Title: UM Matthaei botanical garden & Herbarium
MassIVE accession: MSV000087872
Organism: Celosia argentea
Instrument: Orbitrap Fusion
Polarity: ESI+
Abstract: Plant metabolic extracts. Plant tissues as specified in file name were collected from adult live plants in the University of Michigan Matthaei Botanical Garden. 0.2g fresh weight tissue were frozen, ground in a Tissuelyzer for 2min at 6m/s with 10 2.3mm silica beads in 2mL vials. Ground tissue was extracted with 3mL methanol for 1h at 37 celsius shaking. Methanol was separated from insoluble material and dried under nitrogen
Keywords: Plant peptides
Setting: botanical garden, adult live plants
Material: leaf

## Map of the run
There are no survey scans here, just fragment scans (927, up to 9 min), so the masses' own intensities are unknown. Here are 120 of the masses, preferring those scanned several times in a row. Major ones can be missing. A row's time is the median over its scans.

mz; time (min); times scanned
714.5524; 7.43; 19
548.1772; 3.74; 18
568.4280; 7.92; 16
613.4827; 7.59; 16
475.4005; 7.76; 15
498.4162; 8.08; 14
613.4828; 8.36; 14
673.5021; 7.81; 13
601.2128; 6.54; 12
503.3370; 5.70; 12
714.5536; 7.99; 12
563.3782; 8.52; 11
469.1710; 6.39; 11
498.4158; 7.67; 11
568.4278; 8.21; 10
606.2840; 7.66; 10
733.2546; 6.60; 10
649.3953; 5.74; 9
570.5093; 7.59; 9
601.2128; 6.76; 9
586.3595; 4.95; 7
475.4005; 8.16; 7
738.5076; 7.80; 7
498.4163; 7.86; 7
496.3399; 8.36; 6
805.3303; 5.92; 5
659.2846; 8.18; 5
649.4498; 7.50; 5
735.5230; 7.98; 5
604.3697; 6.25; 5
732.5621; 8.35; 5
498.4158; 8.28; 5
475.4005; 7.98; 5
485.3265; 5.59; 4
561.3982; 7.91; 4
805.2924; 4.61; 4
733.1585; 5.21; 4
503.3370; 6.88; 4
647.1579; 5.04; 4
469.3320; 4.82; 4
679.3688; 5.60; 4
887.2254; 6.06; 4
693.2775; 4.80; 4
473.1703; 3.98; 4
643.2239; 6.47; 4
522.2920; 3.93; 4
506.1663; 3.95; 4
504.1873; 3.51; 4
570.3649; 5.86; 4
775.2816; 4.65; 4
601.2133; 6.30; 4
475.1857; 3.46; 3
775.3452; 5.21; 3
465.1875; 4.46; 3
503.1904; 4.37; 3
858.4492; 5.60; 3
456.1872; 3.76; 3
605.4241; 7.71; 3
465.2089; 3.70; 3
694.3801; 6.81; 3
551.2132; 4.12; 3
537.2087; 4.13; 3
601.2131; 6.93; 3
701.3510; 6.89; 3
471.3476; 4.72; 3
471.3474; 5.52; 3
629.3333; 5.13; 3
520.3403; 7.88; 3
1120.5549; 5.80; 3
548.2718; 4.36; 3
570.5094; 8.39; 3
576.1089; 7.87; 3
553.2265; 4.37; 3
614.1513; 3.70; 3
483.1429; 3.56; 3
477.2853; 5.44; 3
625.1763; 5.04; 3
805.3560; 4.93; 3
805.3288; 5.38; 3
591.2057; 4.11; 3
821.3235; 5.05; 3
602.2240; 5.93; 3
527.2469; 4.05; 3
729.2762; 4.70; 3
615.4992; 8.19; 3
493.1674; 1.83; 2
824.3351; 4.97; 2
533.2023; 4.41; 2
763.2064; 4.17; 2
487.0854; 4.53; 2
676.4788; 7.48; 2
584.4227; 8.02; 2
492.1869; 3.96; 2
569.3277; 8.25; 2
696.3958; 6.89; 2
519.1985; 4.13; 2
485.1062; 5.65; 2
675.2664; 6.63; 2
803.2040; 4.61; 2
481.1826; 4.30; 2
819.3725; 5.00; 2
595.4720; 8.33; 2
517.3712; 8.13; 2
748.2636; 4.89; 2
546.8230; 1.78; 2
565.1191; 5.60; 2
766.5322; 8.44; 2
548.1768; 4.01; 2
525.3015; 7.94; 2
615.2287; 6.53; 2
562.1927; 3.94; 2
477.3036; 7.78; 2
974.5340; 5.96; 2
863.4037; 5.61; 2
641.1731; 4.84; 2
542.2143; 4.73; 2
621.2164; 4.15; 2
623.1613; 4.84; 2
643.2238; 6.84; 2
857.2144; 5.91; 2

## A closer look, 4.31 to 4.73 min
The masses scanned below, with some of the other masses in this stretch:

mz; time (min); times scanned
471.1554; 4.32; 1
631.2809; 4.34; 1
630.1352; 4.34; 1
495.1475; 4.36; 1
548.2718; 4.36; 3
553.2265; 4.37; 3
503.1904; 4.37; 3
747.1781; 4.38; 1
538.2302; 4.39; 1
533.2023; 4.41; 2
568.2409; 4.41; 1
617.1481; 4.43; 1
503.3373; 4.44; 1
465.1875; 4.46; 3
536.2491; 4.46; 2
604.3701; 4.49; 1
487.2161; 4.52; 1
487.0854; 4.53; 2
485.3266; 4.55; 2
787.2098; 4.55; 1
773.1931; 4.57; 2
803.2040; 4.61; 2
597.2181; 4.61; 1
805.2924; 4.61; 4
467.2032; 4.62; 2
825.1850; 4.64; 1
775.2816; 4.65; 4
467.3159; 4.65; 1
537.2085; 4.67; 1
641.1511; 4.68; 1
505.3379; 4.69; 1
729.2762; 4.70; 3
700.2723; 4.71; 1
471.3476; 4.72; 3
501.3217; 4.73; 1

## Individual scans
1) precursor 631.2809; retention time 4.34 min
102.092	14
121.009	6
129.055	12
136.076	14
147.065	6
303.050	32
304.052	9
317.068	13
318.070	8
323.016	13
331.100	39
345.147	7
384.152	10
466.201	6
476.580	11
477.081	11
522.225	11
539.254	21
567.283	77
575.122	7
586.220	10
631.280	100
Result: By mass alone: 136.076 C8H10NO+, 129.055 C6H9O3+, 102.092 C5H12NO+. No formula scored well. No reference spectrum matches.

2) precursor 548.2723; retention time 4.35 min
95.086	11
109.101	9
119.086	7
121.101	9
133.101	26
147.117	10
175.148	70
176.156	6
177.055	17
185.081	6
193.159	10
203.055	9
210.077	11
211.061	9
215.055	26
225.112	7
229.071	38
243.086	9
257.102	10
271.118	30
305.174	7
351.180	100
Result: Likely formula C25H38O12 ([M+NH4]+, ion C25H42NO12+).
Peaks: 95.086 C7H11+ | 109.101 C8H13+ | 119.086 C9H11+ | 121.101 C9H13+ | 133.101 C10H13+ | 147.117 C11H15+ | 175.148 C13H19+ | 177.055 C10H9O3+ | 185.081 C9H13O4+ | 193.159 C13H21O+ | 203.055 C8H11O6+ | 210.077 C10H12NO4+ | 211.061 C10H11O5+ | 215.055 C9H11O6+ | 225.112 C12H17O4+ | 229.071 C10H13O6+ | 243.086 C11H15O6+ | 257.102 C12H17O6+ | 271.118 C13H19O6+ | 305.174 C18H25O4+ | 351.180 C19H27O6+

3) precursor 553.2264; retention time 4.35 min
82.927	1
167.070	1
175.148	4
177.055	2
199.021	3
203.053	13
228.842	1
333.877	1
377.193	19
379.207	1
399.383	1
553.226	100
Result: Comes out with scan 2, and together they fit one molecule, C25H38O12, as [M+NH4]+ there and [M+Na]+ here. The ion is then C25H38NaO12+.
Peaks: 167.070 C9H11O3+ | 175.148 C13H19+ | 177.055 C10H9O3+ | 199.021 C6H8NaO6+ | 203.053 C6H12NaO6+ | 377.193 C19H30NaO6+ | 553.226 C25H38NaO12+ (precursor)

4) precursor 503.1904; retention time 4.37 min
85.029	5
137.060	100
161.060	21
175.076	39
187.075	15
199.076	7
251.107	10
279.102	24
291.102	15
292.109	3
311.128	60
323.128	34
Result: The ion is C26H31O10+.
Peaks: 85.029 C4H5O2+ | 137.060 C8H9O2+ | 161.060 C10H9O2+ | 175.076 C11H11O2+ | 187.075 C12H11O2+ | 199.076 C13H11O2+ | 251.107 C17H15O2+ | 279.102 C18H15O3+ | 291.102 C19H15O3+ | 311.128 C19H19O4+ | 323.128 C20H19O4+

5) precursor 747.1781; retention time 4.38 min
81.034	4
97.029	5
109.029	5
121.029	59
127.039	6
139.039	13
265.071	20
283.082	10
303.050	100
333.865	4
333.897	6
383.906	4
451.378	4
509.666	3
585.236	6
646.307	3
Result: Likely formula C34H34O19 ([M+H]+, ion C34H35O19+). Likely class: Flavonoids.
Peaks: 97.029 C5H5O2+ | 109.029 C6H5O2+ | 121.029 C7H5O2+ | 127.039 C6H7O3+ | 139.039 C7H7O3+ | 265.071 C13H13O6+ | 283.082 C13H15O7+ | 303.050 C15H11O7+

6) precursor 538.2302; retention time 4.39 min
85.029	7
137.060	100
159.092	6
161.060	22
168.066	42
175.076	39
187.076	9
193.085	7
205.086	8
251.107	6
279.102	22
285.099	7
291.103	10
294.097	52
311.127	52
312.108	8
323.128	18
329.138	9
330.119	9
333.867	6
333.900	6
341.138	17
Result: The ion is C26H36NO11+. Likely class: 2-arylbenzofuran flavonoids.
Peaks: 85.029 C4H5O2+ | 137.060 C8H9O2+ | 161.060 C10H9O2+ | 168.066 C8H10NO3+ | 175.076 C11H11O2+ | 187.076 C12H11O2+ | 193.085 C11H13O3+ | 205.086 C12H13O3+ | 251.107 C17H15O2+ | 279.102 C18H15O3+ | 291.103 C19H15O3+ | 294.097 C14H16NO6+ | 311.127 C19H19O4+ | 312.108 C14H18NO7+ | 329.138 C19H21O5+ | 330.119 C14H20NO8+ | 341.138 C20H21O5+

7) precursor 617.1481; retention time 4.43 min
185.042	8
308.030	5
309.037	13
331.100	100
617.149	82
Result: Likely kaempferol-3-O-rutinoside, CC1OC(OCC2OC(Oc3c(-c4ccc(O)cc4)oc4cc(O)cc(O)c4c3=O)C(O)C(O)C2O)C(O)C(O)C1O or a close isomer (C27H30O15, [M+Na]+). Likely class: Flavonoids.
Peaks: 185.042 C6H10NaO5+ | 309.037 C15H10NaO6+ | 331.100 C12H20NaO9+ | 617.149 C27H30NaO15+ (precursor)

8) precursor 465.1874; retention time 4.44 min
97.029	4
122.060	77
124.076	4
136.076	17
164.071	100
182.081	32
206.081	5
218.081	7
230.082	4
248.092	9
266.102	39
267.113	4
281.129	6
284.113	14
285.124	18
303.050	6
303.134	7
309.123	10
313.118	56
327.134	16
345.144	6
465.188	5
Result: Likely formula C22H28N2O9 ([M+H]+, ion C22H29N2O9+).
Peaks: 122.060 C7H8NO+ | 136.076 C8H10NO+ | 164.071 C9H10NO2+ | 182.081 C9H12NO3+ | 206.081 C11H12NO3+ | 218.081 C12H12NO3+ | 248.092 C13H14NO4+ | 266.102 C13H16NO5+ | 281.129 C17H17N2O2+ | 284.113 C13H18NO6+ | 285.124 C16H17N2O3+ | 303.050 C15H11O7+ | 303.134 C16H19N2O4+ | 313.118 C17H17N2O4+ | 327.134 C18H19N2O4+ | 345.144 C18H21N2O5+ | 465.188 C22H29N2O9+ (precursor)

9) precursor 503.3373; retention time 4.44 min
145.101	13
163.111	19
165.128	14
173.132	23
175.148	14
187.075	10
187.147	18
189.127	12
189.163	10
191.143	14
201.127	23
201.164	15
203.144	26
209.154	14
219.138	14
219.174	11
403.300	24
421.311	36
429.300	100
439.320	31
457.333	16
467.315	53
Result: The ion is C30H47O6+.
Peaks: 145.101 C11H13+ | 163.111 C11H15O+ | 165.128 C11H17O+ | 173.132 C13H17+ | 175.148 C13H19+ | 187.075 C12H11O2+ | 189.127 C13H17O+ | 189.163 C14H21+ | 191.143 C13H19O+ | 201.127 C14H17O+ | 201.164 C15H21+ | 203.144 C14H19O+ | 209.154 C13H21O2+ | 219.138 C14H19O2+ | 219.174 C15H23O+ | 403.300 C29H39O+ | 421.311 C29H41O2+ | 429.300 C27H41O4+ (loss of C3H6O2) | 439.320 C29H43O3+ (loss of CH2O2 + H2O) | 457.333 C29H45O4+ (loss of CH2O2) | 467.315 C30H43O4+ (loss of 2 H2O)

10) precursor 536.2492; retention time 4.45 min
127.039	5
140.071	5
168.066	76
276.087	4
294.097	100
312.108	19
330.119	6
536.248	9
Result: Ion formula probably C27H38NO10+.
Peaks: 127.039 C6H7O3+ | 140.071 C7H10NO2+ | 168.066 C8H10NO3+ | 276.087 C14H14NO5+ | 294.097 C14H16NO6+ | 312.108 C14H18NO7+ | 330.119 C14H20NO8+ | 536.248 C27H38NO10+ (precursor)

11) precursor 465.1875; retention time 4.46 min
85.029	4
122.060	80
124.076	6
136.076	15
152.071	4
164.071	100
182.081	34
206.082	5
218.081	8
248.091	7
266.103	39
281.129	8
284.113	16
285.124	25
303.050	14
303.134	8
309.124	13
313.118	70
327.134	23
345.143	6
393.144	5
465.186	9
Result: Likely formula C22H28N2O9 ([M+H]+, ion C22H29N2O9+).
Peaks: 122.060 C7H8NO+ | 124.076 C7H10NO+ | 136.076 C8H10NO+ | 152.071 C8H10NO2+ | 164.071 C9H10NO2+ | 182.081 C9H12NO3+ | 206.082 C11H12NO3+ | 218.081 C12H12NO3+ | 248.091 C13H14NO4+ | 266.103 C13H16NO5+ | 281.129 C17H17N2O2+ | 284.113 C13H18NO6+ | 285.124 C16H17N2O3+ | 303.050 C15H11O7+ | 303.134 C16H19N2O4+ | 313.118 C17H17N2O4+ | 327.134 C18H19N2O4+ | 393.144 C22H21N2O5+ | 465.186 C22H29N2O9+ (precursor)

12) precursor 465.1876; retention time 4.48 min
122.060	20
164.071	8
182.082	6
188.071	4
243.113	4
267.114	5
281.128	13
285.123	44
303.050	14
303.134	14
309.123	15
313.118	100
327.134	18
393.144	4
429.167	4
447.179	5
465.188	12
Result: Likely formula C22H28N2O9 ([M+H]+, ion C22H29N2O9+).
Peaks: 122.060 C7H8NO+ | 164.071 C9H10NO2+ | 182.082 C9H12NO3+ | 243.113 C14H15N2O2+ | 267.114 C16H15N2O2+ | 281.128 C17H17N2O2+ | 285.123 C16H17N2O3+ | 303.050 C15H11O7+ | 303.134 C16H19N2O4+ | 313.118 C17H17N2O4+ | 327.134 C18H19N2O4+ | 393.144 C22H21N2O5+ | 465.188 C22H29N2O9+ (precursor)

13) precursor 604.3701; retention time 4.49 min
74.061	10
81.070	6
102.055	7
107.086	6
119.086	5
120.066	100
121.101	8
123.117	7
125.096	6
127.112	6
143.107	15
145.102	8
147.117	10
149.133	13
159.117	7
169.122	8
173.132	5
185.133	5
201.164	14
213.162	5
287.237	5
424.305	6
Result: Ion formula probably C30H54NO11+.
Peaks: 74.061 C3H8NO+ | 81.070 C6H9+ | 102.055 C4H8NO2+ | 107.086 C8H11+ | 119.086 C9H11+ | 120.066 C4H10NO3+ | 121.101 C9H13+ | 123.117 C9H15+ | 125.096 C8H13O+ | 127.112 C8H15O+ | 143.107 C8H15O2+ | 145.102 C11H13+ | 147.117 C11H15+ | 149.133 C11H17+ | 159.117 C12H15+ | 169.122 C10H17O2+ | 173.132 C13H17+ | 185.133 C14H17+ | 201.164 C15H21+ | 287.237 C20H31O+ | 424.305 C24H42NO5+

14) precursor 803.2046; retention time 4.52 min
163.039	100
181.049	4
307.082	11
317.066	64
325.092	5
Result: Ion formula probably C37H39O20+. Likely class: Flavonoids.
Peaks: 163.039 C9H7O3+ | 307.082 C15H15O7+ | 317.066 C16H13O7+ | 325.092 C15H17O8+

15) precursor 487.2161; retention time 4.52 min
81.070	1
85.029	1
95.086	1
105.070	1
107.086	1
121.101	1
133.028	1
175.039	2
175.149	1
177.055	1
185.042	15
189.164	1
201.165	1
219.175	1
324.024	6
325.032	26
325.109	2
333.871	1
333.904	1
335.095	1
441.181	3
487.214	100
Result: Ion formula probably C21H36NaO11+. A better scan would help confirm this.

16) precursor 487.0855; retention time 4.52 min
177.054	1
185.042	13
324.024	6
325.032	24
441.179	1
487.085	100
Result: Tentatively Hyperoside, O=c1c(OC2OC(CO)C(O)C(O)C2O)c(-c2ccc(O)c(O)c2)oc2cc(O)cc(O)c12 or a related isomer (C21H20O12, [M+Na]+). Likely class: Flavonoids.
Peaks: 185.042 C6H10NaO5+ | 324.024 C15H9NaO7+• | 325.032 C15H10NaO7+ | 487.085 C21H20NaO12+ (precursor)

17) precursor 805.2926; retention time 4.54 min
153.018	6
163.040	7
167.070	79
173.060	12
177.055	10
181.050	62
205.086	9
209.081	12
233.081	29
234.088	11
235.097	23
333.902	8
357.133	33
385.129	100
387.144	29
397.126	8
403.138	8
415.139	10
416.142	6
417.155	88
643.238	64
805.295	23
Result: The ion is C39H49O18+. Likely class: Lignan glycosides.
Peaks: 153.018 C7H5O4+ | 163.040 C9H7O3+ | 167.070 C9H11O3+ | 173.060 C11H9O2+ | 177.055 C10H9O3+ | 181.050 C9H9O4+ | 205.086 C12H13O3+ | 209.081 C11H13O4+ | 233.081 C13H13O4+ | 234.088 C13H14O4+• | 235.097 C13H15O4+ | 357.133 C20H21O6+ | 385.129 C21H21O7+ | 387.144 C21H23O7+ | 403.138 C21H23O8+ | 415.139 C22H23O8+ | 417.155 C22H25O8+ | 643.238 C33H39O13+ | 805.295 C39H49O18+ (precursor)

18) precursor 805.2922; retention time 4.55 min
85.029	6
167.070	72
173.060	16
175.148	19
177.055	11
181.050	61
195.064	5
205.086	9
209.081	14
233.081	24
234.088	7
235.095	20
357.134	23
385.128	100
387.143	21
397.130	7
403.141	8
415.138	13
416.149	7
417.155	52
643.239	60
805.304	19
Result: The ion is C39H49O18+. Likely class: Lignan glycosides.
Peaks: 85.029 C4H5O2+ | 167.070 C9H11O3+ | 173.060 C11H9O2+ | 175.148 C13H19+ | 177.055 C10H9O3+ | 181.050 C9H9O4+ | 205.086 C12H13O3+ | 209.081 C11H13O4+ | 233.081 C13H13O4+ | 357.134 C20H21O6+ | 385.128 C21H21O7+ | 387.143 C21H23O7+ | 397.130 C22H21O7+ | 403.141 C21H23O8+ | 415.138 C22H23O8+ | 417.155 C22H25O8+ | 643.239 C33H39O13+

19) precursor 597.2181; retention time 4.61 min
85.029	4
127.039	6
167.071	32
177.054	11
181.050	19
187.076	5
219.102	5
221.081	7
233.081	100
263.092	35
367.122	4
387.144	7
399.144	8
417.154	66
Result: Tentatively COc1cc(C(=O)C2COC(c3cc(OC)c(OC4OC(CO)C(O)C(O)C4O)c(OC)c3)C2CO)cc(OC)c1O or a related isomer (C28H36O14, [M+H]+). Likely class: Lignan glycosides.
Peaks: 127.039 C6H7O3+ | 167.071 C9H11O3+ | 181.050 C9H9O4+ | 187.076 C12H11O2+ | 219.102 C13H15O3+ | 221.081 C12H13O4+ | 233.081 C13H13O4+ | 263.092 C14H15O5+ | 367.122 C14H23O11+ | 387.144 C21H23O7+ | 399.144 C22H23O7+ | 417.154 C22H25O8+

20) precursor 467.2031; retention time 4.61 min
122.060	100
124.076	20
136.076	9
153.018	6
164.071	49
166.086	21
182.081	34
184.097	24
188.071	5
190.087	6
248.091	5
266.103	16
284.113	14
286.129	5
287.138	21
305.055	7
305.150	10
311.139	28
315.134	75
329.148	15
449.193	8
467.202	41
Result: Ion formula probably C22H31N2O9+.
Peaks: 122.060 C7H8NO+ | 124.076 C7H10NO+ | 136.076 C8H10NO+ | 153.018 C7H5O4+ | 164.071 C9H10NO2+ | 166.086 C9H12NO2+ | 182.081 C9H12NO3+ | 184.097 C9H14NO3+ | 188.071 C11H10NO2+ | 190.087 C11H12NO2+ | 248.091 C13H14NO4+ | 266.103 C13H16NO5+ | 284.113 C13H18NO6+ | 286.129 C13H20NO6+ | 287.138 C16H19N2O3+ | 305.150 C16H21N2O4+ | 315.134 C17H19N2O4+ | 329.148 C15H23NO7+• | 449.193 C22H29N2O8+ (loss of H2O) | 467.202 C22H31N2O9+ (precursor)

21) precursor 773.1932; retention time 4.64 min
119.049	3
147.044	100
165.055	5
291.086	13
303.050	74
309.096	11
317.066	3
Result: The ion is C36H37O19+. Likely class: Flavonoids.
Peaks: 147.044 C9H7O2+ | 165.055 C9H9O3+ | 291.086 C15H15O6+ | 303.050 C15H11O7+ | 309.096 C15H17O7+

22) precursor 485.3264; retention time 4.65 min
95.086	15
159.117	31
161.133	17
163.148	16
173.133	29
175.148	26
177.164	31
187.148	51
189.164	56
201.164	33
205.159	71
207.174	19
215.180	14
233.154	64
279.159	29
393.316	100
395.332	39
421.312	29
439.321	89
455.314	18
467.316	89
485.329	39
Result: The ion is C30H45O5+.
Peaks: 95.086 C7H11+ | 159.117 C12H15+ | 161.133 C12H17+ | 163.148 C12H19+ | 173.133 C13H17+ | 175.148 C13H19+ | 177.164 C13H21+ | 187.148 C14H19+ | 189.164 C14H21+ | 201.164 C15H21+ | 205.159 C14H21O+ | 207.174 C14H23O+ | 215.180 C16H23+ | 233.154 C15H21O2+ | 279.159 C16H23O4+ | 393.316 C28H41O+ (loss of C2H4O4) | 395.332 C28H43O+ (loss of C2H2O4) | 421.312 C29H41O2+ (loss of CH2O2 + H2O) | 439.321 C29H43O3+ (loss of CH2O2) | 467.316 C30H43O4+ (loss of H2O) | 485.329 C30H45O5+ (precursor)

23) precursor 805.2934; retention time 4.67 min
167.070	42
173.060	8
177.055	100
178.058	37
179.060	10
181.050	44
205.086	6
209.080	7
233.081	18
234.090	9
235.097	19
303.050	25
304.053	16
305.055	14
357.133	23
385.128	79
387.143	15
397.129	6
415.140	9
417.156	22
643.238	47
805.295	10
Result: The ion is C39H49O18+. Likely class: Lignan glycosides.
Peaks: 167.070 C9H11O3+ | 173.060 C11H9O2+ | 177.055 C10H9O3+ | 181.050 C9H9O4+ | 205.086 C12H13O3+ | 233.081 C13H13O4+ | 235.097 C13H15O4+ | 303.050 C15H11O7+ | 357.133 C20H21O6+ | 385.128 C21H21O7+ | 387.143 C21H23O7+ | 397.129 C22H21O7+ | 415.140 C22H23O8+ | 417.156 C22H25O8+ | 643.238 C33H39O13+ | 805.295 C39H49O18+ (precursor)

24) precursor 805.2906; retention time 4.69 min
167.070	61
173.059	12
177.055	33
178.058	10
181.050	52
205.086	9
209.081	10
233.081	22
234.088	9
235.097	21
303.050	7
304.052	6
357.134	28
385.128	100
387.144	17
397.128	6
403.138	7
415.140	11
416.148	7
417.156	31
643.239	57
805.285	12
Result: The ion is C39H49O18+. Likely class: Lignan glycosides.
Peaks: 167.070 C9H11O3+ | 173.059 C11H9O2+ | 177.055 C10H9O3+ | 181.050 C9H9O4+ | 205.086 C12H13O3+ | 209.081 C11H13O4+ | 233.081 C13H13O4+ | 235.097 C13H15O4+ | 303.050 C15H11O7+ | 357.134 C20H21O6+ | 385.128 C21H21O7+ | 387.144 C21H23O7+ | 397.128 C22H21O7+ | 403.138 C21H23O8+ | 415.140 C22H23O8+ | 417.156 C22H25O8+ | 643.239 C33H39O13+ | 805.285 C39H49O18+ (precursor)

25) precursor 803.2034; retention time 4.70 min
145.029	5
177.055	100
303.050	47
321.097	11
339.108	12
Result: The ion is C37H39O20+. Likely class: Flavonoids.
Peaks: 145.029 C9H5O2+ | 177.055 C10H9O3+ | 303.050 C15H11O7+ | 321.097 C16H17O7+ | 339.108 C16H19O8+

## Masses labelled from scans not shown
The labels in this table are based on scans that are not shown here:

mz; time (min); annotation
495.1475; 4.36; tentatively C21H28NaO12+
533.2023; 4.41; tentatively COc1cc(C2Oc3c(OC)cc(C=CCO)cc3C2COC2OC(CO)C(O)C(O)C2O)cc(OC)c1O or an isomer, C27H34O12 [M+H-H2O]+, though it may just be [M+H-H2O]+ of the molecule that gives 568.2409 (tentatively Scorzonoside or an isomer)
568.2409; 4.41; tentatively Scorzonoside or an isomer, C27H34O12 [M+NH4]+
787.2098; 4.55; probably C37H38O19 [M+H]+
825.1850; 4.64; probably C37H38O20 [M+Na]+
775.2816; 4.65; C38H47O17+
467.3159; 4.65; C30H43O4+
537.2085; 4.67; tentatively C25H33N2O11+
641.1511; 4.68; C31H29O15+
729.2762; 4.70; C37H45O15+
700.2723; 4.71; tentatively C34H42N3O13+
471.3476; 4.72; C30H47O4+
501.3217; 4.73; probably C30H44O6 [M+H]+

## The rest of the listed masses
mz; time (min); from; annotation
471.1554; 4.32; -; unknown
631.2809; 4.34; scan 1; unknown
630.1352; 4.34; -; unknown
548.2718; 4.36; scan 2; probably C25H38O12 [M+NH4]+
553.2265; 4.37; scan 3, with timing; probably [M+Na]+ of the molecule that gives 548.2718 (C25H38O12)
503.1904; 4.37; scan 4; C26H31O10+
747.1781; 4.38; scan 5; probably C34H34O19 [M+H]+
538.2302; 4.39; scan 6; C26H36NO11+
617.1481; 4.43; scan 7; likely kaempferol-3-O-rutinoside or an isomer, C27H30O15 [M+Na]+
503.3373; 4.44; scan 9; C30H47O6+
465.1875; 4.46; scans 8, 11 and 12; probably C22H28N2O9 [M+H]+
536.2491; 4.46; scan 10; tentatively C27H38NO10+
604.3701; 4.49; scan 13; tentatively C30H54NO11+
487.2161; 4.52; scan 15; tentatively C21H36NaO11+
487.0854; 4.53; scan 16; tentatively Hyperoside or an isomer, C21H20O12 [M+Na]+
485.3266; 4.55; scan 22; C30H45O5+
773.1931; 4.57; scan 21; C36H37O19+
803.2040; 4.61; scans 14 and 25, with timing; probably [M+H]+ of the molecule that gives 825.1850 (C37H38O20)
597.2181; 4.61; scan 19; tentatively COc1cc(C(=O)C2COC(c3cc(OC)c(OC4OC(CO)C(O)C(O)C4O)c(OC)c3)C2CO)cc(OC)c1O or an isomer, C28H36O14 [M+H]+
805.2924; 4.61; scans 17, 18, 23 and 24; C39H49O18+
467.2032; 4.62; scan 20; tentatively C22H31N2O9+
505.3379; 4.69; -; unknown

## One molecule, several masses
- At 4.36 min, 2 masses probably come from one molecule, C25H38O12: 548.2718 [M+NH4]+ and 553.2265 [M+Na]+.
- At 4.64 min, 2 masses probably come from one molecule, C37H38O20: 825.1850 [M+Na]+ and 803.2040 [M+H]+.